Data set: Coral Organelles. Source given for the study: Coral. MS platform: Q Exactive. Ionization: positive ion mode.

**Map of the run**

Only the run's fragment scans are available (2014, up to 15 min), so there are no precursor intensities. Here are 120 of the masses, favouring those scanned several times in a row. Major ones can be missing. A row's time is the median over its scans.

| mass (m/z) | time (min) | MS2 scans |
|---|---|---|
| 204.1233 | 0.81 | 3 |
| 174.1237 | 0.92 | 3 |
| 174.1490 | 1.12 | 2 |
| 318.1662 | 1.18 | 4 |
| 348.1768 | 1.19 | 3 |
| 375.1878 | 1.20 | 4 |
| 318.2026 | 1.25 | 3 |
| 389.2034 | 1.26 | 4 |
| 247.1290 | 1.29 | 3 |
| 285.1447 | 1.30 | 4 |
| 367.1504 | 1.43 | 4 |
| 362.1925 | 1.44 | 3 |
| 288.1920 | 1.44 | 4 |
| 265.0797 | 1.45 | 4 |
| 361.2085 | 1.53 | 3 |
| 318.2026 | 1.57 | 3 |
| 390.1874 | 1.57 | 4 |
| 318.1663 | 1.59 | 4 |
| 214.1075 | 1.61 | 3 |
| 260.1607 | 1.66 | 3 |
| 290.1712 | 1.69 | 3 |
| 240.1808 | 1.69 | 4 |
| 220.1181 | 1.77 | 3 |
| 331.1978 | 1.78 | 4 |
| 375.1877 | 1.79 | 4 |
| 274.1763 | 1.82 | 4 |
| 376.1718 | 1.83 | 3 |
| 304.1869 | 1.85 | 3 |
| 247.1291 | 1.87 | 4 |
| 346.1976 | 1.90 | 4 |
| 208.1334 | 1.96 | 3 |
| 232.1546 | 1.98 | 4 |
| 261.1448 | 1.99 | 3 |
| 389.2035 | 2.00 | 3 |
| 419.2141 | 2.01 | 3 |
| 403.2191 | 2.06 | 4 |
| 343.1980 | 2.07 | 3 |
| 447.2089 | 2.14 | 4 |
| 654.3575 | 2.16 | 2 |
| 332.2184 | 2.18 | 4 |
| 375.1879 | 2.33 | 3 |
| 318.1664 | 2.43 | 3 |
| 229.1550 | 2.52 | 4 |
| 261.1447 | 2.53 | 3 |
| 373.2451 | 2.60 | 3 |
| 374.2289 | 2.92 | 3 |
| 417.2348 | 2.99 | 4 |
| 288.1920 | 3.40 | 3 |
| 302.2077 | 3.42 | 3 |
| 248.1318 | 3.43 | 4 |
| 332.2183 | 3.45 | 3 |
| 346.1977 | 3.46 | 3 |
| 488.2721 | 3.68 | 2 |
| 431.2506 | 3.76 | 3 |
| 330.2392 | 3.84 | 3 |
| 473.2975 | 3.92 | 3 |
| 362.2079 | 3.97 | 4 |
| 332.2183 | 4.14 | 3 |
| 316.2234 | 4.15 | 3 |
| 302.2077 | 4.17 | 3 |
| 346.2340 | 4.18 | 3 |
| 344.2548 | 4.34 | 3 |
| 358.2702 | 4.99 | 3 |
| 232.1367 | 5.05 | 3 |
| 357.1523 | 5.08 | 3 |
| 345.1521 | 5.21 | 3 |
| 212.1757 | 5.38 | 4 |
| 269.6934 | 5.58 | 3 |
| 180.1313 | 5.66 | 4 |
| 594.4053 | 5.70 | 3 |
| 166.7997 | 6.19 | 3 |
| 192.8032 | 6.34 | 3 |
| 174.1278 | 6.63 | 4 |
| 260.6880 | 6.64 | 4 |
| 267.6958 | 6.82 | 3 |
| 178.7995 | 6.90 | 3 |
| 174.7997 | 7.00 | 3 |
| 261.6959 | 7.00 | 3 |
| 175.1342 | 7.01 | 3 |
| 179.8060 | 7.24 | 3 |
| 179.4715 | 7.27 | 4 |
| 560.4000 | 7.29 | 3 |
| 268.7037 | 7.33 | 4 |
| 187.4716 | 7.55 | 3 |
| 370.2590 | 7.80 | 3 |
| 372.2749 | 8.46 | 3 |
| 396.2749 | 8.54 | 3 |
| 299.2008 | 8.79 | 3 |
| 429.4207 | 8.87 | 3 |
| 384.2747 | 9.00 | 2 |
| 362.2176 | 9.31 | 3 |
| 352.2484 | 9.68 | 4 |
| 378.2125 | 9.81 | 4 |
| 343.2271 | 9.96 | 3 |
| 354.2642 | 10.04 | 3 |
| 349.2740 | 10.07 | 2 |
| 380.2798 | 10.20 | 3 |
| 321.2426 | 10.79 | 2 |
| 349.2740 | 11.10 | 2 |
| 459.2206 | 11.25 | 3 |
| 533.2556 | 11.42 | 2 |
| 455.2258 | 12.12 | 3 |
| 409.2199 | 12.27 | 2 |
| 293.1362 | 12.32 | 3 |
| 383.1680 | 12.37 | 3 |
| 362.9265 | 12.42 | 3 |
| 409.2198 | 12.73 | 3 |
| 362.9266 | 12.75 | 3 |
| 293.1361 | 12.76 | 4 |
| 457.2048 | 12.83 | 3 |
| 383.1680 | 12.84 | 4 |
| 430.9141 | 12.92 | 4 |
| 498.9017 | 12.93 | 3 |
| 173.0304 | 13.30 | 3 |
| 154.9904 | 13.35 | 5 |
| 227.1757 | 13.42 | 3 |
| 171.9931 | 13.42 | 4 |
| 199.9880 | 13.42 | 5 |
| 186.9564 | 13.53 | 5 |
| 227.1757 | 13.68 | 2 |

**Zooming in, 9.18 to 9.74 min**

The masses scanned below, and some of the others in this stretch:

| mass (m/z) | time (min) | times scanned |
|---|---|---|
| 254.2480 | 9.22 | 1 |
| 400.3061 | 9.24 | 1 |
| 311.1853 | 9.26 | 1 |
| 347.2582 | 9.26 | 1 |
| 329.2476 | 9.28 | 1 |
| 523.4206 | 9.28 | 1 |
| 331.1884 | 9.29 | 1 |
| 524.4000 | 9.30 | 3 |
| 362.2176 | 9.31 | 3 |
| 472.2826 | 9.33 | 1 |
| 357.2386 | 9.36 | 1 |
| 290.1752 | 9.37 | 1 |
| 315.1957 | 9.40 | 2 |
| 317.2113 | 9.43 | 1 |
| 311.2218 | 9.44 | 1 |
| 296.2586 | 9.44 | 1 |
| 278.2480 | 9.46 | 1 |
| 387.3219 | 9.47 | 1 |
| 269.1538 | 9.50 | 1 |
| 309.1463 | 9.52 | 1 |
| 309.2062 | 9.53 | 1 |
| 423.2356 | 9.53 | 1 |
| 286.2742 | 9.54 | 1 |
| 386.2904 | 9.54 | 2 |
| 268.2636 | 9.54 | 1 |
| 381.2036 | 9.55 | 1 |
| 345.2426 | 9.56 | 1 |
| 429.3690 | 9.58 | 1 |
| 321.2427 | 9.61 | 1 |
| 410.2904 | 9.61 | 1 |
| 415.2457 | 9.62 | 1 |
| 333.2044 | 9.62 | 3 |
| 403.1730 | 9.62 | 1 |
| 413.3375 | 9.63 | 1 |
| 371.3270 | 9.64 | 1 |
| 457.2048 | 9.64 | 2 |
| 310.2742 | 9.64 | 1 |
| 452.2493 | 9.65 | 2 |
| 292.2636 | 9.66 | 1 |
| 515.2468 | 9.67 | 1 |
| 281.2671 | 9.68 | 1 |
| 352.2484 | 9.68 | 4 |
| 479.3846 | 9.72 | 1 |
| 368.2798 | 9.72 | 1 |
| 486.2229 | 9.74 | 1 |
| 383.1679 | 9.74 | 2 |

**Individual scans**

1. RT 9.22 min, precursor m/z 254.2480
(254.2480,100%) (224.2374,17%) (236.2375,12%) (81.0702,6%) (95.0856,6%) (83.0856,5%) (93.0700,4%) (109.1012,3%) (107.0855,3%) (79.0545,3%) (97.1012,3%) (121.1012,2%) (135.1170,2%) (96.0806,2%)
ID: Ion formula C16H32NO+; adduct and structure open. Confidence 0.99.
Peak formulas, by exact mass:
79.0545 C6H7+
81.0702 C6H9+
83.0856 C6H11+
93.0700 C7H9+
95.0856 C7H11+
96.0806 C6H10N+
97.1012 C7H13+
107.0855 C8H11+
109.1012 C8H13+
121.1012 C9H13+
135.1170 C10H15+
224.2374 C15H30N+ loss of CH2O
236.2375 C16H30N+ loss of H2O
254.2480 C16H32NO+ precursor

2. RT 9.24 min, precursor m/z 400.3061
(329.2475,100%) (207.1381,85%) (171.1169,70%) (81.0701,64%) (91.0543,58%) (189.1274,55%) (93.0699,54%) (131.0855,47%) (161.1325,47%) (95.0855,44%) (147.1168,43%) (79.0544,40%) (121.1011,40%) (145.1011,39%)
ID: Ion formula C22H42NO5+; adduct and structure open. Confidence 0.99.
Peak formulas, by exact mass:
79.0544 C6H7+
81.0701 C6H9+
91.0543 C7H7+
93.0699 C7H9+
95.0855 C7H11+
121.1011 C9H13+
131.0855 C10H11+
145.1011 C11H13+
147.1168 C11H15+
161.1325 C12H17+
171.1169 C13H15+
189.1274 C13H17O+
207.1381 C13H19O2+
329.2475 C22H33O2+

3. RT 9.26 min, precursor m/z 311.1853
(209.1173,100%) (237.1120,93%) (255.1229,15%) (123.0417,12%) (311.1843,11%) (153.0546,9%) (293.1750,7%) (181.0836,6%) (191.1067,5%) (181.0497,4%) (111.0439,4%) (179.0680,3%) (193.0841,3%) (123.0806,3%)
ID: Best ion formula, uncertain: C17H27O5+. Confidence 0.83.
Peak formulas, by exact mass:
153.0546 C8H9O3+
181.0497 C9H9O4+
191.1067 C12H15O2+
209.1173 C12H17O3+
237.1120 C13H17O4+ loss of C4H10O
255.1229 C13H19O5+ loss of C4H8
293.1750 C17H25O4+ loss of H2O
311.1843 C17H27O5+ precursor

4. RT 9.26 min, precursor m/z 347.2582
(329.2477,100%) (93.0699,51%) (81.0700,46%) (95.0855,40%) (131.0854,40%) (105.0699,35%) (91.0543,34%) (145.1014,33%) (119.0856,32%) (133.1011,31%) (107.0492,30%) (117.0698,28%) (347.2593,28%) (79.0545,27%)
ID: Level 3: related to the [M+H]+ ion of 8-[3-oxo-2-[(E)-pent-2-enyl]cyclopenten-1-yl]octanoic acid, CCC=CCC1=C(CCCCCCCC(=O)O)CCC1=O, with +C4H6 (+54.0470 Da). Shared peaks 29, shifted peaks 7. So [M+H]+ of C22H34O3. The scaffold is a hypothesis.
Peak formulas, by exact mass:
79.0545 C6H7+
81.0700 C6H9+
91.0543 C7H7+
93.0699 C7H9+
95.0855 C7H11+
105.0699 C8H9+
107.0492 C7H7O+
117.0698 C9H9+
119.0856 C9H11+
131.0854 C10H11+
133.1011 C10H13+
145.1014 C11H13+
329.2477 C22H33O2+ loss of H2O
347.2593 C22H35O3+ precursor

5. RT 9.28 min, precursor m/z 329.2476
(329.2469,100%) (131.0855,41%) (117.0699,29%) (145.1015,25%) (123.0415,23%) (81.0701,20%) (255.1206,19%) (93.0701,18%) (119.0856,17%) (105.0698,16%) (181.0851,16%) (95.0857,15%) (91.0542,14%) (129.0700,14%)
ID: Appears at about the same time as scan 4, and the two masses fit one molecule, C22H34O3, as [M+H]+ there and [M+H-H2O]+ here. That would make the ion C22H33O2+.
Peak formulas, by exact mass:
81.0701 C6H9+
91.0542 C7H7+
93.0701 C7H9+
95.0857 C7H11+
105.0698 C8H9+
117.0699 C9H9+
119.0856 C9H11+
129.0700 C10H9+
131.0855 C10H11+
145.1015 C11H13+
329.2469 C22H33O2+ precursor

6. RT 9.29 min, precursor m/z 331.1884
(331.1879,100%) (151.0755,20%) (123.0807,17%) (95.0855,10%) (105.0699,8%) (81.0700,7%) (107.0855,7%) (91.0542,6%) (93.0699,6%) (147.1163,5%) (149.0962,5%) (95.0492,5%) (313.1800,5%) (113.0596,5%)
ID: Low-mass fragments fit 151.0755 C9H11O2+, 149.0962 C10H13O+, 123.0807 C8H11O+, 113.0596 C6H9O2+, 107.0855 C8H11+, 105.0699 C8H9+, 95.0855 C7H11+, 95.0492 C6H7O+, 93.0699 C7H9+, 91.0542 C7H7+, 81.0700 C6H9+. Commonly read as 91.0542 (benzyl or tropylium), though other structures fit. Ranked ion formulas (unconfirmed): C18H28NaO4+, score 0.19. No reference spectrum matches.

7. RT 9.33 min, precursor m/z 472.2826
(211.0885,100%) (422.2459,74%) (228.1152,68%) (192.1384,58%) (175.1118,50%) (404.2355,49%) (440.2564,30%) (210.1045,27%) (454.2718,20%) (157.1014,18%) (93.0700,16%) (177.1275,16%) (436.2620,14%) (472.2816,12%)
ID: Formula only (level 4): C24H42NO6P, [M+H]+.
Peak formulas, by exact mass:
93.0700 C7H9+
157.1014 C12H13+
175.1118 C12H15O+
177.1275 C12H17O+
192.1384 C12H18NO+
404.2355 C23H35NO3P+
422.2459 C23H37NO4P+
436.2620 C24H39NO4P+ loss of 2 H2O
440.2564 C23H39NO5P+ loss of CH4O
454.2718 C24H41NO5P+ loss of H2O
472.2816 C24H43NO6P+ precursor

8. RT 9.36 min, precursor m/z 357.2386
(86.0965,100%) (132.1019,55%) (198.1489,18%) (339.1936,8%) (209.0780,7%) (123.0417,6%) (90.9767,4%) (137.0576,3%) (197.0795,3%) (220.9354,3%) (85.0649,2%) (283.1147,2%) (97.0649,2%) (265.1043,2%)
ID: C18H33N2O5+; most likely C18H32N2O5 as [M+H]+. No structure assigned. Confidence 0.97.
Peak formulas, by exact mass:
86.0965 C5H12N+
132.1019 C6H14NO2+
198.1489 C11H20NO2+

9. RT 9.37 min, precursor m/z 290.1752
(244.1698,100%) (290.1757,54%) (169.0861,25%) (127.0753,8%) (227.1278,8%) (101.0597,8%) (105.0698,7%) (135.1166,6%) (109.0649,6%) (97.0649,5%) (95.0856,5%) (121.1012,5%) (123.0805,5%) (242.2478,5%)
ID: Ion formula C17H24NO3+; adduct and structure open. Confidence 0.99.
Peak formulas, by exact mass:
95.0856 C7H11+
97.0649 C6H9O+
101.0597 C5H9O2+
105.0698 C8H9+
109.0649 C7H9O+
121.1012 C9H13+
123.0805 C8H11O+
127.0753 C7H11O2+
135.1166 C10H15+
169.0861 C9H13O3+
244.1698 C16H22NO+ loss of CH2O2
290.1757 C17H24NO3+ precursor

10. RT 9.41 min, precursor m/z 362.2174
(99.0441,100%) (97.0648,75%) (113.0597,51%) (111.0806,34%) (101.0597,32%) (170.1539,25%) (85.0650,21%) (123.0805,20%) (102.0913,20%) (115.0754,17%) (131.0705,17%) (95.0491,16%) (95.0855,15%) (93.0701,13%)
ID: Ion formula C17H32NO7+; adduct and structure open. Confidence 0.98.
Peak formulas, by exact mass:
85.0650 C5H9O+
93.0701 C7H9+
95.0491 C6H7O+
95.0855 C7H11+
97.0648 C6H9O+
99.0441 C5H7O2+
101.0597 C5H9O2+
111.0806 C7H11O+
113.0597 C6H9O2+
115.0754 C6H11O2+
123.0805 C8H11O+
131.0705 C6H11O3+
170.1539 C10H20NO+

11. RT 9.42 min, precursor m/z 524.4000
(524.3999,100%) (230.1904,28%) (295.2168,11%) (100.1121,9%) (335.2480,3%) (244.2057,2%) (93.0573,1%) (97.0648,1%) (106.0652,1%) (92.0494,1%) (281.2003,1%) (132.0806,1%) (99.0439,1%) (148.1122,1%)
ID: Best ion formula, uncertain: C36H50N3+. Confidence 0.79.
Ranked candidates for C36H50N3 [M]+:
0.12 C(=CCc1cccnc1)CCCCCCCC[n+]1cccc(CCCCCCC=CCCc2cccnc2)c1
0.88 none of these
Peak formulas, by exact mass:
100.1121 C6H14N+
106.0652 C7H8N+
230.1904 C16H24N+
244.2057 C17H26N+
295.2168 C20H27N2+
335.2480 C23H31N2+
524.3999 C36H50N3+ precursor

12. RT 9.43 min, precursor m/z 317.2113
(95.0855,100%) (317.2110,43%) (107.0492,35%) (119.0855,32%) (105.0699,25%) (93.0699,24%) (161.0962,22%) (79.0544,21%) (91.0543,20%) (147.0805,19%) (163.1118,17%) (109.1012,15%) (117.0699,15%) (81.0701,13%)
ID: C20H29O3+; most likely C20H28O3 as [M+H]+. No structure assigned. Confidence 0.84.
Peak formulas, by exact mass:
79.0544 C6H7+
81.0701 C6H9+
91.0543 C7H7+
93.0699 C7H9+
95.0855 C7H11+
105.0699 C8H9+
107.0492 C7H7O+
109.1012 C8H13+
117.0699 C9H9+
119.0855 C9H11+
147.0805 C10H11O+
161.0962 C11H13O+
163.1118 C11H15O+
317.2110 C20H29O3+ precursor

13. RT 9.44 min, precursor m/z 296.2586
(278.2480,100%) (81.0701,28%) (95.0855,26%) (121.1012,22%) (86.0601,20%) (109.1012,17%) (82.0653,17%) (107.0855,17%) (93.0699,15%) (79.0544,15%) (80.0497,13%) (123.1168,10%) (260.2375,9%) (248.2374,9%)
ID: Tentatively the lipid SPB 18:3;O2 (C18H33NO2, [M+H]+). Confidence 0.63.
Peak formulas, by exact mass:
79.0544 C6H7+
80.0497 C5H6N+
81.0701 C6H9+
82.0653 C5H8N+
86.0601 C4H8NO+
93.0699 C7H9+
95.0855 C7H11+
107.0855 C8H11+
109.1012 C8H13+
121.1012 C9H13+
123.1168 C9H15+
248.2374 C17H30N+ loss of CH4O2
260.2375 C18H30N+ loss of 2 H2O
278.2480 C18H32NO+ loss of H2O

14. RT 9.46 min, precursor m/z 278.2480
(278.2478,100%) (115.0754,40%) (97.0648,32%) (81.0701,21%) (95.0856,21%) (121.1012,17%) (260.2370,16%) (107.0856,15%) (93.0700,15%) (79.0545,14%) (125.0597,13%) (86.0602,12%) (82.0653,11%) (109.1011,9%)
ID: Comes out with scan 13, and together they fit one molecule, C18H33NO2, as [M+H]+ there and [M+H-H2O]+ here. That would make the ion C18H32NO+.
Peak formulas, by exact mass:
79.0545 C6H7+
81.0701 C6H9+
82.0653 C5H8N+
86.0602 C4H8NO+
93.0700 C7H9+
95.0856 C7H11+
97.0648 C6H9O+
107.0856 C8H11+
109.1011 C8H13+
121.1012 C9H13+
260.2370 C18H30N+ loss of H2O
278.2478 C18H32NO+ precursor

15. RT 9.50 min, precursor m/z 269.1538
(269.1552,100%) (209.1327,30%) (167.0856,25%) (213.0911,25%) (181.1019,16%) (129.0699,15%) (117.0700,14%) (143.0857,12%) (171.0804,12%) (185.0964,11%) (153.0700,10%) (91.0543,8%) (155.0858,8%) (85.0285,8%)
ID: Ion formula C18H21O2+; adduct and structure open. Confidence 0.98.
Peak formulas, by exact mass:
85.0285 C4H5O2+
91.0543 C7H7+
117.0700 C9H9+
129.0699 C10H9+
143.0857 C11H11+
153.0700 C12H9+
155.0858 C12H11+
167.0856 C13H11+
171.0804 C12H11O+ loss of C6H10O
181.1019 C14H13+ loss of C4H8O2
185.0964 C13H13O+ loss of C5H8O
209.1327 C16H17+ loss of C2H4O2
213.0911 C14H13O2+ loss of C4H8
269.1552 C18H21O2+ precursor

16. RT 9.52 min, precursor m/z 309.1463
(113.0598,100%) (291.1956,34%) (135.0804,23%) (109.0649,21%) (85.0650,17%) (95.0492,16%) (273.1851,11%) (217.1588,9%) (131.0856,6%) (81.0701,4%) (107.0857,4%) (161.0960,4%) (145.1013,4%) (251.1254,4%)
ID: Low-mass fragments fit 135.0804 C9H11O+, 131.0856 C10H11+, 113.0598 C6H9O2+, 109.0649 C7H9O+, 95.0492 C6H7O+, 85.0650 C5H9O+. No confident formula. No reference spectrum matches.

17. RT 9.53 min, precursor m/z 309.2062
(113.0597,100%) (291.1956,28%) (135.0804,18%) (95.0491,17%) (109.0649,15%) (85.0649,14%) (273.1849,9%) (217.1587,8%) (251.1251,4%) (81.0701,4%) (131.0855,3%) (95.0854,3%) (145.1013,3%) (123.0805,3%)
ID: Ion formula C18H29O4+; adduct and structure open. Confidence 0.97.
Peak formulas, by exact mass:
85.0649 C5H9O+
95.0491 C6H7O+
109.0649 C7H9O+
113.0597 C6H9O2+
135.0804 C9H11O+
217.1587 C15H21O+ loss of C3H8O3
273.1849 C18H25O2+ loss of 2 H2O
291.1956 C18H27O3+ loss of H2O

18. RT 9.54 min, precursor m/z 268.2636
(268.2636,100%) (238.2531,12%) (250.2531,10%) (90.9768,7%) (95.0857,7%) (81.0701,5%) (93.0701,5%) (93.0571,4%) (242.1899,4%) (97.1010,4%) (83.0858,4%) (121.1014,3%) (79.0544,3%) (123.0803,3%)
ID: Ion formula C17H34NO+; adduct and structure open. Confidence 0.99.
Peak formulas, by exact mass:
79.0544 C6H7+
81.0701 C6H9+
83.0858 C6H11+
93.0701 C7H9+
95.0857 C7H11+
97.1010 C7H13+
121.1014 C9H13+
123.0803 C8H11O+
238.2531 C16H32N+ loss of CH2O
250.2531 C17H32N+ loss of H2O
268.2636 C17H34NO+ precursor

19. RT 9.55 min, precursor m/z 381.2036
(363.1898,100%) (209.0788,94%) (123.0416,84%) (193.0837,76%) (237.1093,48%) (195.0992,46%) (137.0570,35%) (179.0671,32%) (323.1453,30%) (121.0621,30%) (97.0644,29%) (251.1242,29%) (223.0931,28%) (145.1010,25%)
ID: Low-mass fragments fit 145.1010 C11H13+, 97.0644 C6H9O+. No confident formula. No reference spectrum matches.

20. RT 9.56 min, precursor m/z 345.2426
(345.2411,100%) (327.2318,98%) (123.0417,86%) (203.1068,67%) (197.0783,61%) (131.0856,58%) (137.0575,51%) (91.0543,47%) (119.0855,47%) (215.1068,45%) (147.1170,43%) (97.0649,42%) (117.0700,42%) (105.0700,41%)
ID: Ion formula C22H33O3+; adduct and structure open. Confidence 1.00.
Peak formulas, by exact mass:
91.0543 C7H7+
97.0649 C6H9O+
105.0700 C8H9+
117.0700 C9H9+
119.0855 C9H11+
131.0856 C10H11+
147.1170 C11H15+
203.1068 C13H15O2+
215.1068 C14H15O2+
327.2318 C22H31O2+ loss of H2O
345.2411 C22H33O3+ precursor

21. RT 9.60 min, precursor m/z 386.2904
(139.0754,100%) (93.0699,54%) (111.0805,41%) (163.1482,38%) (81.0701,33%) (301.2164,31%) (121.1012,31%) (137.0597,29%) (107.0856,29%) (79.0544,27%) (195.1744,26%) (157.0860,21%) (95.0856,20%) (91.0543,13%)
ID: Ion formula C21H40NO5+; adduct and structure open. Confidence 1.00. Likely class: Fatty Acyls.
Peak formulas, by exact mass:
79.0544 C6H7+
81.0701 C6H9+
91.0543 C7H7+
93.0699 C7H9+
95.0856 C7H11+
107.0856 C8H11+
111.0805 C7H11O+
121.1012 C9H13+
137.0597 C8H9O2+
139.0754 C8H11O2+
157.0860 C8H13O3+
163.1482 C12H19+
195.1744 C13H23O+
301.2164 C20H29O2+

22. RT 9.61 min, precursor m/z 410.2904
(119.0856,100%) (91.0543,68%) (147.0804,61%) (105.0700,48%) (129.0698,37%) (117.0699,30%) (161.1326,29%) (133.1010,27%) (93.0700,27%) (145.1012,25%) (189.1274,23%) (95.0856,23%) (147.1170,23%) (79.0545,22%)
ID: Ion formula C23H40NO5+; adduct and structure open. Confidence 1.00.
Peak formulas, by exact mass:
79.0545 C6H7+
91.0543 C7H7+
93.0700 C7H9+
95.0856 C7H11+
105.0700 C8H9+
117.0699 C9H9+
119.0856 C9H11+
129.0698 C10H9+
133.1010 C10H13+
145.1012 C11H13+
147.0804 C10H11O+
147.1170 C11H15+
161.1326 C12H17+
189.1274 C13H17O+

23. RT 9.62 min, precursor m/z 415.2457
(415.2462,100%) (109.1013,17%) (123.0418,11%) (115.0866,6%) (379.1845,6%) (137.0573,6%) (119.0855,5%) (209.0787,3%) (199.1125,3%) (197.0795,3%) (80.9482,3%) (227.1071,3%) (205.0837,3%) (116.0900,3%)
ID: C23H36NaO5+; most likely C23H36O5 as [M+Na]+. No structure assigned. Confidence 0.76.
Ranked candidates for C23H36O5 [M+Na]+:
0.13 CC1C(=O)C23C4CC5C(C)(C)CCC(O)C5(C)C2C(O)CC1C3OC(C)(C)O4
0.87 none of these
Peak formulas, by exact mass:
109.1013 C8H13+
119.0855 C9H11+
123.0418 C5H8NaO2+
137.0573 C6H10NaO2+
197.0795 C8H14NaO4+
199.1125 C14H15O+
205.0837 C10H14NaO3+
209.0787 C9H14NaO4+
227.1071 C15H15O2+
415.2462 C23H36NaO5+ precursor

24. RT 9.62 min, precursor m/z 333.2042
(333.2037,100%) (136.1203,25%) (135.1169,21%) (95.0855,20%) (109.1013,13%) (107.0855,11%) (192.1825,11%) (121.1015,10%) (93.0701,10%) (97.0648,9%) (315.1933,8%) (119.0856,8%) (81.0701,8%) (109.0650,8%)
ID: Best ion formula, uncertain: C18H30NaO4+. The call may need more than this one scan. Confidence 0.61.
Peak formulas, by exact mass:
81.0701 C6H9+
93.0701 C7H9+
95.0855 C7H11+
97.0648 C6H9O+
107.0855 C8H11+
109.0650 C7H9O+
109.1013 C8H13+
119.0856 C9H11+
121.1015 C9H13+
135.1169 C10H15+
315.1933 C18H28NaO3+ loss of H2O
333.2037 C18H30NaO4+ precursor

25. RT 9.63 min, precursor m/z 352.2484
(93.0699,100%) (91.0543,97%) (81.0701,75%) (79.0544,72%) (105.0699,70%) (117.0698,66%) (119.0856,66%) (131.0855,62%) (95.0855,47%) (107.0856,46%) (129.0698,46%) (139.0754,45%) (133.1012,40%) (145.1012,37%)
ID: C20H34NO4+; most likely C20H30O4 as [M+NH4]+. No structure assigned. Confidence 0.98.
Peak formulas, by exact mass:
79.0544 C6H7+
81.0701 C6H9+
91.0543 C7H7+
93.0699 C7H9+
95.0855 C7H11+
105.0699 C8H9+
107.0856 C8H11+
117.0698 C9H9+
119.0856 C9H11+
129.0698 C10H9+
131.0855 C10H11+
133.1012 C10H13+
139.0754 C8H11O2+
145.1012 C11H13+

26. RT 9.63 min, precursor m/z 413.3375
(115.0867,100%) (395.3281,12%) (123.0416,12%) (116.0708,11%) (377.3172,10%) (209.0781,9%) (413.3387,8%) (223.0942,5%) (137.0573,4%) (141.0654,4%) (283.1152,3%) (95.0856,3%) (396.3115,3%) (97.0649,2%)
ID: C23H45N2O4+; most likely C23H44N2O4 as [M+H]+. No structure assigned. Confidence 0.88.
Peak formulas, by exact mass:
115.0867 C5H11N2O+
116.0708 C5H10NO2+
377.3172 C23H41N2O2+ loss of 2 H2O
395.3281 C23H43N2O3+ loss of H2O
413.3387 C23H45N2O4+ precursor

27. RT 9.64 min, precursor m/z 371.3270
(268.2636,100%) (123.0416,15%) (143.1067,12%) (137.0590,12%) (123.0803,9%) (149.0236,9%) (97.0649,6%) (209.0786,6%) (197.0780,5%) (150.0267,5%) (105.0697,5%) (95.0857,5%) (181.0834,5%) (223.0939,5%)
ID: Ion formula C21H43N2O3+; adduct and structure open. Confidence 1.00.
Peak formulas, by exact mass:
95.0857 C7H11+
97.0649 C6H9O+
105.0697 C8H9+
123.0803 C8H11O+
137.0590 C8H9O2+
143.1067 C8H15O2+
268.2636 C17H34NO+

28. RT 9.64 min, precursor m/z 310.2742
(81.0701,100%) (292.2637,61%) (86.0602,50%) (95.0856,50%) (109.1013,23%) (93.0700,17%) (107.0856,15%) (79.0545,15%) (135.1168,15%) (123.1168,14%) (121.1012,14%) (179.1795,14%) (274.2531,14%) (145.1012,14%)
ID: Ion formula C19H36NO2+; adduct and structure open. Confidence 1.00.
Peak formulas, by exact mass:
79.0545 C6H7+
81.0701 C6H9+
86.0602 C4H8NO+
93.0700 C7H9+
95.0856 C7H11+
107.0856 C8H11+
109.1013 C8H13+
121.1012 C9H13+
123.1168 C9H15+
135.1168 C10H15+
145.1012 C11H13+
179.1795 C13H23+
274.2531 C19H32N+ loss of 2 H2O
292.2637 C19H34NO+ loss of H2O

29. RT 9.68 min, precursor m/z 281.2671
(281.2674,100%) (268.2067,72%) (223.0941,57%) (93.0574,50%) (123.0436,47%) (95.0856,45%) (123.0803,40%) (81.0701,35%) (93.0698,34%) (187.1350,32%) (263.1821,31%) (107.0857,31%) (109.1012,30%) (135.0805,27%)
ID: Best ion formula, uncertain: C18H34NO+. What was isolated is the M+1 isotope of that ion. Confidence 0.80.

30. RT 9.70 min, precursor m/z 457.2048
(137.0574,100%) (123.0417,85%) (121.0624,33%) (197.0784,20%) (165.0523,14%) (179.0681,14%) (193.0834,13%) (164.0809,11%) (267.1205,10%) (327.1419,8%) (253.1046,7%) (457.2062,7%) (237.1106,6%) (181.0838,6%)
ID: C20H34NaO10+; most likely C20H34O10 as [M+Na]+. No structure assigned. Confidence 0.84.
Peak formulas, by exact mass:
121.0624 C6H10NaO+
123.0417 C5H8NaO2+
137.0574 C6H10NaO2+
165.0523 C7H10NaO3+
179.0681 C8H12NaO3+
181.0838 C8H14NaO3+
193.0834 C9H14NaO3+
197.0784 C8H14NaO4+
237.1106 C11H18NaO4+
253.1046 C11H18NaO5+
267.1205 C12H20NaO5+
327.1419 C14H24NaO7+
457.2062 C20H34NaO10+ precursor

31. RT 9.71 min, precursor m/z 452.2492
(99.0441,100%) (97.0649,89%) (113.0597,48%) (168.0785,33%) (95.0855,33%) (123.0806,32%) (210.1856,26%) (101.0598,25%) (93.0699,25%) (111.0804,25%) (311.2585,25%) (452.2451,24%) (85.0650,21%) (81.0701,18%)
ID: Comes out with scan 30, and together they fit one molecule, C20H34O10, as [M+Na]+ there and [M+NH4]+ here. So this ion is probably C20H38NO10+.
Peak formulas, by exact mass:
81.0701 C6H9+
85.0650 C5H9O+
93.0699 C7H9+
95.0855 C7H11+
97.0649 C6H9O+
99.0441 C5H7O2+
101.0598 C5H9O2+
111.0804 C7H11O+
113.0597 C6H9O2+
123.0806 C8H11O+
168.0785 C9H12O3+•
210.1856 C13H24NO+
311.2585 C19H35O3+
452.2451 C20H38NO10+ precursor

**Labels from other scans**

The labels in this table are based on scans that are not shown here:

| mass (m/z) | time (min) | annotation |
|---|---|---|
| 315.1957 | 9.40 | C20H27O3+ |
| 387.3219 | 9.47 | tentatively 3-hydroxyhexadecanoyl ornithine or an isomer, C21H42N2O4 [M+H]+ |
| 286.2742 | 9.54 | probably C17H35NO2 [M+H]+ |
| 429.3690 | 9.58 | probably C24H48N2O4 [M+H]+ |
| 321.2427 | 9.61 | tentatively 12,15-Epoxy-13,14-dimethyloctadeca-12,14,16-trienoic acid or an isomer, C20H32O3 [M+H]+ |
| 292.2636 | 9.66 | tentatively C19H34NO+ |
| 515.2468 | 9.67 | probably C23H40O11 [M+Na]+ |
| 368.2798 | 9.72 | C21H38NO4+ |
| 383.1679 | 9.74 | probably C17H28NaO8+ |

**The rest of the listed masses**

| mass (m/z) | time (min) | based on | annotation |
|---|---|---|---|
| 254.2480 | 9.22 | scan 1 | C16H32NO+ |
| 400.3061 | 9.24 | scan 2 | C22H42NO5+ |
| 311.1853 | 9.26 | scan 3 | tentatively C17H27O5+ |
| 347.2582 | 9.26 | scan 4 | probably C22H34O3 [M+H]+ |
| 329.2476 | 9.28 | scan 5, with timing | probably [M+H-H2O]+ of the molecule that gives 347.2582 (C22H34O3) |
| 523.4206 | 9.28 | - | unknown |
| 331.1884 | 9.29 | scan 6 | unknown |
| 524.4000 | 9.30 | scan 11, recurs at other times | tentatively C36H50N3+ (perhaps background, or a peak's tail) |
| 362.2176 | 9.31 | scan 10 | C17H32NO7+ |
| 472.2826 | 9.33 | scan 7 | probably C24H42NO6P [M+H]+ |
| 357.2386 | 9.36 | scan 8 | probably C18H32N2O5 [M+H]+ |
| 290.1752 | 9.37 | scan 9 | C17H24NO3+ |
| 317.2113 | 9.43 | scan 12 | probably C20H28O3 [M+H]+ |
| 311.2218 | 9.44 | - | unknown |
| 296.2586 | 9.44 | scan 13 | tentatively SPB 18:3;O2, C18H33NO2 [M+H]+ |
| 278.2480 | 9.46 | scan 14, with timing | probably [M+H-H2O]+ of the molecule that gives 296.2586 (tentatively SPB 18:3;O2) |
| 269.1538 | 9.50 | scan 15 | C18H21O2+ |
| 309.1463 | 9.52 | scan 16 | unknown |
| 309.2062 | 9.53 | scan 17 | C18H29O4+ |
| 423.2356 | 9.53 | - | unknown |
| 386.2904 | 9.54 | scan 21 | C21H40NO5+ |
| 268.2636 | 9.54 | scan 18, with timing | probably [M+H-H2O]+ of the molecule that gives 286.2742 (C17H35NO2) |
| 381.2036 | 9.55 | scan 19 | unknown |
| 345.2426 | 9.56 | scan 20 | C22H33O3+ |
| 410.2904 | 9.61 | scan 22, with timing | probably [M+NH4]+ of the molecule that gives 415.2457 (C23H36O5) |
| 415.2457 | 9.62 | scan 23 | probably C23H36O5 [M+Na]+ |
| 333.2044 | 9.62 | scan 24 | tentatively C18H30NaO4+ |
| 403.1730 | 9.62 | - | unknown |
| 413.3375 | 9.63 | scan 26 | probably C23H44N2O4 [M+H]+ |
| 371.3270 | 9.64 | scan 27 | C21H43N2O3+ |
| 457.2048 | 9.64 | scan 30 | probably C20H34O10 [M+Na]+ |
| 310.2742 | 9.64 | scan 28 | C19H36NO2+ |
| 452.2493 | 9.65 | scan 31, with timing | probably [M+NH4]+ of the molecule that gives 457.2048 (C20H34O10) |
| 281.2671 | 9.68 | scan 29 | perhaps an isotope peak of C18H34NO+ |
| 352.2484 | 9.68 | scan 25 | probably C20H30O4 [M+NH4]+ |
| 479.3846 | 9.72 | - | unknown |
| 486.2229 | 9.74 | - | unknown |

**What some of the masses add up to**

- At 9.26 min, 2 masses probably come from one molecule, C22H34O3: 347.2582 [M+H]+ and 329.2476 [M+H-H2O]+.
- At 9.44 min, 2 masses probably come from one molecule, tentatively SPB 18:3;O2 (C18H33NO2): 296.2586 [M+H]+ and 278.2480 [M+H-H2O]+.
- At 9.54 min, 2 masses probably come from one molecule, C17H35NO2: 286.2742 [M+H]+ and 268.2636 [M+H-H2O]+.
- At 9.62 min, 2 masses probably come from one molecule, C23H36O5: 415.2457 [M+Na]+ and 410.2904 [M+NH4]+.
- At 9.64 min, 2 masses probably come from one molecule, C20H34O10: 457.2048 [M+Na]+ and 452.2493 [M+NH4]+.